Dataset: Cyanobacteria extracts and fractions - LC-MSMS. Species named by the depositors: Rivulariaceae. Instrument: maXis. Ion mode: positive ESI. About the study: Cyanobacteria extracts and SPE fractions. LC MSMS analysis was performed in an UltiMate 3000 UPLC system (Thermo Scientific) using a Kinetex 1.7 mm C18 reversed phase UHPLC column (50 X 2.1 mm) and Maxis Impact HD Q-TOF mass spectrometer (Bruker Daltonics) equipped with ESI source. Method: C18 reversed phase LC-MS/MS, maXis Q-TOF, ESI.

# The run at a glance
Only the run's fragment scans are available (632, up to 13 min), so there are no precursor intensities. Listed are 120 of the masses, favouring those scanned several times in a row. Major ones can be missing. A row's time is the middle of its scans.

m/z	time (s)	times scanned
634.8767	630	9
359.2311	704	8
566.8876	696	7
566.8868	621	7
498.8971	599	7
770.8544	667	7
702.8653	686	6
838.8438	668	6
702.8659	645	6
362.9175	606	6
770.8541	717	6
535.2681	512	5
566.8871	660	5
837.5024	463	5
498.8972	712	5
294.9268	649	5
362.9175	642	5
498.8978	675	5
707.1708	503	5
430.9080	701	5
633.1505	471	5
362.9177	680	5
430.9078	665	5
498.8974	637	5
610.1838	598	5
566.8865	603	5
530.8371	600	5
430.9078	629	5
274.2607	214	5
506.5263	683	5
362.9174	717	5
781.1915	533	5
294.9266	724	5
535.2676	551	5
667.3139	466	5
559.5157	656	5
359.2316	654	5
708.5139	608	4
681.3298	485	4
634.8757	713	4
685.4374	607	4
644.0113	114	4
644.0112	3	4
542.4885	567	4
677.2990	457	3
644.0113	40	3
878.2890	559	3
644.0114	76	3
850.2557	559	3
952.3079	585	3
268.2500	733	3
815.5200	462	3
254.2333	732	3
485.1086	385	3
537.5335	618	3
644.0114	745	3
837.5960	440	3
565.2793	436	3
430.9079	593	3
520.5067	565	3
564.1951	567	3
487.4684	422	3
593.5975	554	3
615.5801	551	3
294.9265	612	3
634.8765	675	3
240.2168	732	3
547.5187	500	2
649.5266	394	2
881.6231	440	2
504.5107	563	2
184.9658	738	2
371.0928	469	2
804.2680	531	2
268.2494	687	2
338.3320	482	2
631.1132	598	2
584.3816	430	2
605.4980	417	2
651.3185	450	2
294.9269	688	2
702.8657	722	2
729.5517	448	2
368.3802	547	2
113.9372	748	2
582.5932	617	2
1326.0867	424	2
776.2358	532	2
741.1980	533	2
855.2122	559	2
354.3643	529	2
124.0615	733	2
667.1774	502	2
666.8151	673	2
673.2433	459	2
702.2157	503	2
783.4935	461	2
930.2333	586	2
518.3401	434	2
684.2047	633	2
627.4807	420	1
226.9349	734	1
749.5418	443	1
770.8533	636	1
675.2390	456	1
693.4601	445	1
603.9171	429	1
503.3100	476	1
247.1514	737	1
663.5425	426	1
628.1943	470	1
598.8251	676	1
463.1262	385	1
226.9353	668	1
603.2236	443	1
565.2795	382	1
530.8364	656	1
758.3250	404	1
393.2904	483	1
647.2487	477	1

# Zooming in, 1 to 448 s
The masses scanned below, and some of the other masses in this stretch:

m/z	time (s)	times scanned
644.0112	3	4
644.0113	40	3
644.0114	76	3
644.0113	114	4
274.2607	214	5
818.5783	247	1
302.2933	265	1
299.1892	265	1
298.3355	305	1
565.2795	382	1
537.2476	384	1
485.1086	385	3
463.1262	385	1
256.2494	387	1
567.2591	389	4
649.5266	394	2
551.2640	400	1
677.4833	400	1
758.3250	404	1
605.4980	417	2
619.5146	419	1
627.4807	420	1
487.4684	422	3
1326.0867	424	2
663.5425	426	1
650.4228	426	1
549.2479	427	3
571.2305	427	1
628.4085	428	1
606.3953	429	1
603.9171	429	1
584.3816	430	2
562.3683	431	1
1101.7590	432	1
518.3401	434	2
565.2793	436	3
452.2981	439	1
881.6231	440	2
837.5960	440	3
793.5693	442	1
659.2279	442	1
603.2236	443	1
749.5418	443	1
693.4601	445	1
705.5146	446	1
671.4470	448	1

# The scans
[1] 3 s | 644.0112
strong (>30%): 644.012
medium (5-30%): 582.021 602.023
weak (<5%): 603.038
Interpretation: Reads as inorganic or metal-containing ion. This scan alone may not settle the call.

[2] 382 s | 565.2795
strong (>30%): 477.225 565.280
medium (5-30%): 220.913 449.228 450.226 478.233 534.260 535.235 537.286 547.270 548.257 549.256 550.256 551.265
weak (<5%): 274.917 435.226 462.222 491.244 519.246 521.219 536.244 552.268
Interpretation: Formula candidates: C32H36F3N4O2+ 0.17. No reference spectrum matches.

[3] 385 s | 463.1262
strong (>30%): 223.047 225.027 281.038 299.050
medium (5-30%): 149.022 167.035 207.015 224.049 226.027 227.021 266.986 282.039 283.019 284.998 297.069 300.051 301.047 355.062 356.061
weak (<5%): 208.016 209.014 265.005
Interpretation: Ion formula probably C22H23O11+. This ion alone may not settle the call. Much of the strong signal is not assigned to this ion.

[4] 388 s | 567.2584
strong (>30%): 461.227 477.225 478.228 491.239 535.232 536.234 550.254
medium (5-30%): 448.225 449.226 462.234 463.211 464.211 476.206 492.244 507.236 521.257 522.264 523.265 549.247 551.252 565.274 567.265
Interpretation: Precursor loses C2H4O2 to 507.236. Formula candidates: C27H39N2O11+ 0.35. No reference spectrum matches.

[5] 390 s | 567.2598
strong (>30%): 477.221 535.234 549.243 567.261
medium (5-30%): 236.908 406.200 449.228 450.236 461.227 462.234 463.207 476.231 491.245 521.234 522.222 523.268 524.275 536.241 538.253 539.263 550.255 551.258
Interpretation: Likely formula C33H34N4O5 ([M+H]+, ion C33H35N4O5+). This scan alone may not settle the call.
Peaks:
406.200: C25H28NO4+
476.231: C31H30N3O2+
491.245: C31H31N4O2+
523.268: C32H35N4O3+
535.234: C32H31N4O4+
539.263: C32H35N4O4+
567.261: C33H35N4O5+ (precursor)

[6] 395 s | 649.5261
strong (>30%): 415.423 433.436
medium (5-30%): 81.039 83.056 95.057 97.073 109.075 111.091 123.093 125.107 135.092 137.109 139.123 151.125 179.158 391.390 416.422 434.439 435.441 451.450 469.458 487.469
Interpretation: No formula scored well. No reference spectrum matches.

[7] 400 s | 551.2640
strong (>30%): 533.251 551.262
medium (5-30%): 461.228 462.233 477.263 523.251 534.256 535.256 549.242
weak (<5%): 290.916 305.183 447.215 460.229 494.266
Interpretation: Precursor loses H2O to 533.251. Formula candidates: C27H39N2O10+ 0.40. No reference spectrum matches.

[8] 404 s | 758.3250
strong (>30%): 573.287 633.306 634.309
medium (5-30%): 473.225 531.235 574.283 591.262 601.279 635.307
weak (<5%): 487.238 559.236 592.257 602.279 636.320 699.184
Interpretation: Formula candidates: C42H48NO12+ 0.10. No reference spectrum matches.

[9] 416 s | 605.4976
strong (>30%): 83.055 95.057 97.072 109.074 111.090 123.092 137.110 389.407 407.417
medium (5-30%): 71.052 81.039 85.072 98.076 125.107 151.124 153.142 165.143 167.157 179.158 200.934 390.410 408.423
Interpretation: No formula scored well. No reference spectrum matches.

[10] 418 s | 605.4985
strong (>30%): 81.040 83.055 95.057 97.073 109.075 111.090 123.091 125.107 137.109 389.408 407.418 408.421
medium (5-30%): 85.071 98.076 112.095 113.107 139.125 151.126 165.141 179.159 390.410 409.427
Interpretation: Ion formula probably C34H69O8+. This ion alone may not settle the call. Much of the strong signal is not assigned to this ion.

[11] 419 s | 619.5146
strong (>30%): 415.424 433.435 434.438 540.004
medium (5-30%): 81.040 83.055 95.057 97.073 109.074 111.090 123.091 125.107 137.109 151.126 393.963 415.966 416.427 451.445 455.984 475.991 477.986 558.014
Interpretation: No formula scored well. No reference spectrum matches.

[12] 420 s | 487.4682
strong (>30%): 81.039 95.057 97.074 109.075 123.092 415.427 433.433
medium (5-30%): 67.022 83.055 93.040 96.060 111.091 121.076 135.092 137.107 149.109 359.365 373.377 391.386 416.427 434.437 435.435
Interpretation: Precursor loses 3 H2O to 433.433. No formula scored well. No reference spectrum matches.

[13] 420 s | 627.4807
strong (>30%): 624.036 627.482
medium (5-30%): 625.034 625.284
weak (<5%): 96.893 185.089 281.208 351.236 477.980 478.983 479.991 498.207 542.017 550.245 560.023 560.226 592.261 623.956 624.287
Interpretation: Ion formula probably C34H68NaO8+. Much of the strong signal is not assigned to this ion.

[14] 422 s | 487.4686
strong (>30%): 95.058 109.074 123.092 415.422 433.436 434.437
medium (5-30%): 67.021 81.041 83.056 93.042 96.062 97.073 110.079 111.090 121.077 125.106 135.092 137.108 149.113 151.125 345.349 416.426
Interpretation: No formula scored well. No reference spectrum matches.

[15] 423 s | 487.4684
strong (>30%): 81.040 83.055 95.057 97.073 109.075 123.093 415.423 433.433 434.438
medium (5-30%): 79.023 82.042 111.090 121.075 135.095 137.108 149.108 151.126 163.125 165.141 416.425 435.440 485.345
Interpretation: Precursor loses 3 H2O to 433.433. No formula scored well. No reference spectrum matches.

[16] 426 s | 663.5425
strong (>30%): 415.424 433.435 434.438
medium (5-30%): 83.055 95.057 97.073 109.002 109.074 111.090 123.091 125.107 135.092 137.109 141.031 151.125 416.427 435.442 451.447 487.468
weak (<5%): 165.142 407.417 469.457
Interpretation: No formula scored well. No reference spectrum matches.

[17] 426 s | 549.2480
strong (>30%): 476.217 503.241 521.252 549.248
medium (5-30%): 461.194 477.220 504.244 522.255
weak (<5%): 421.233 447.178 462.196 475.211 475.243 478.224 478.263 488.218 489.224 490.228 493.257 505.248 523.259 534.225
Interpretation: Formula candidates: C27H37N2O10+ 0.58. The first would be C27H36N2O10 as [M+H]+. Under C27H37N2O10+: assigned product ions: 521.252 C26H37N2O9+, 503.241 C26H35N2O8+, 493.257 C25H37N2O8+, 489.224 C25H33N2O8+, 461.194 C23H29N2O8+, 447.178 C22H27N2O8+, 421.233 C22H33N2O6+. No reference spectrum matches.

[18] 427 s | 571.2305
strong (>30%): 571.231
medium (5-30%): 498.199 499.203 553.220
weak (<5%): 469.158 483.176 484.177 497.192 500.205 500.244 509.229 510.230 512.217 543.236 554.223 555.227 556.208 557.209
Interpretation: Formula candidates: C29H35N2O10+ 0.29. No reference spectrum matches.

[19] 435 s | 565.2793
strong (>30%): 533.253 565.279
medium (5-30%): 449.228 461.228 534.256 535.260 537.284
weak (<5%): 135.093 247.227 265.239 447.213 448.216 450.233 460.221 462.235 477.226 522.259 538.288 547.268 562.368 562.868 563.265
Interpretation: Likely formula C34H36N4O4 ([M+H]+, ion C34H37N4O4+).
Chance of each structure for C34H36N4O4 [M+H]+:
0.10 C=Cc1c2[nH]c(c1C)C=C1NC(=C3c4[nH]c(c(C)c4C(=O)C3C(=O)OC)C=c3[nH]c(c(C=O)c3CC)=C2)C(CC)C1C
0.04 C=Cc1c2[nH]c(c1C)C=C1NC(=C3c4[nH]c(c(C)c4C(=O)C3C=O)C=c3[nH]c(c(C)c3CC)=C2)C(CCC(=O)O)C1C
0.03 C=Cc1c2[nH]c(c1C)C=C1NC(=C3c4[nH]c(c(C)c4C(=O)C3C(=O)OC)C=c3[nH]c(c(C)c3C)=C2)C(CCC=O)C1C
0.83 not listed
Peaks:
460.221: C27H30N3O4+
477.226: C30H29N4O2+
533.253: C33H33N4O3+
537.284: C33H37N4O3+
565.279: C34H37N4O4+ (precursor)

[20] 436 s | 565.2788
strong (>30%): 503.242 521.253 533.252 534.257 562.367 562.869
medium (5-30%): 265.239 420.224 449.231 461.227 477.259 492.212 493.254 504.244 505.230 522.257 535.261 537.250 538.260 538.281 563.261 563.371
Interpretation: Formula candidates: C28H41N2O10+ 0.15. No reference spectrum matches.

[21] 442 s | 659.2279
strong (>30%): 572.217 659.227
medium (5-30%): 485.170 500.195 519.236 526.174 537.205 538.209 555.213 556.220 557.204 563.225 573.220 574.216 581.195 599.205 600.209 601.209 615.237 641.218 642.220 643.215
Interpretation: Formula candidates: C35H35N2O11+ 0.21. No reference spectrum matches.

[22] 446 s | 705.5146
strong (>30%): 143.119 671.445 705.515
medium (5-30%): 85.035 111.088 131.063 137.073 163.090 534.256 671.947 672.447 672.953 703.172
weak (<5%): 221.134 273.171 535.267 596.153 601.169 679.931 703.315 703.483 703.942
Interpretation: No formula scored well. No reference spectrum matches.

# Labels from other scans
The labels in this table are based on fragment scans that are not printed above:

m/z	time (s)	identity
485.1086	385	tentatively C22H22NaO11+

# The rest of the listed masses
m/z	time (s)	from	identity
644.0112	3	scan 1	probably an inorganic or metal-containing ion
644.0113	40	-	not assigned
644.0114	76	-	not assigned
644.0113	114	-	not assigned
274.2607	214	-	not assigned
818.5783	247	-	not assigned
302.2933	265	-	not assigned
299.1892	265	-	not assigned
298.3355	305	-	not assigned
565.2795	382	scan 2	not assigned
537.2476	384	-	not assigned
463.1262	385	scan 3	tentatively C22H23O11+ (the spectrum may be mixed)
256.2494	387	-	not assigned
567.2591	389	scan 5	probably C33H34N4O5 [M+H]+
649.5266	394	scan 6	not assigned
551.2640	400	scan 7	not assigned
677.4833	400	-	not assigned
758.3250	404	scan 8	not assigned
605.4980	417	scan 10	tentatively C34H69O8+ (the spectrum may be mixed)
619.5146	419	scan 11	not assigned
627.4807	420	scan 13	tentatively C34H68NaO8+ (the spectrum may be mixed)
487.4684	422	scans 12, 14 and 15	not assigned
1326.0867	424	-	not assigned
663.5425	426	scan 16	not assigned
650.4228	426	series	probably an ethoxylated polymer, in a series with steps of C2H4O
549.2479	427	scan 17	not assigned
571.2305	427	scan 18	not assigned
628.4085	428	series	probably an ethoxylated polymer, in a series with steps of C2H4O
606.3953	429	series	probably an ethoxylated polymer, in a series with steps of C2H4O
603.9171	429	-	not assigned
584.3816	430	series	probably an ethoxylated polymer, in a series with steps of C2H4O
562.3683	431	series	probably an ethoxylated polymer, in a series with steps of C2H4O
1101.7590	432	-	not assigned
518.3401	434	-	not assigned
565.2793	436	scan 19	probably C34H36N4O4 [M+H]+
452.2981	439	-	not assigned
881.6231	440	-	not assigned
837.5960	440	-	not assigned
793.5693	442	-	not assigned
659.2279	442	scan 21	not assigned
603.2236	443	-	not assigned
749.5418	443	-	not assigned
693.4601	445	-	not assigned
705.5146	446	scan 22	not assigned
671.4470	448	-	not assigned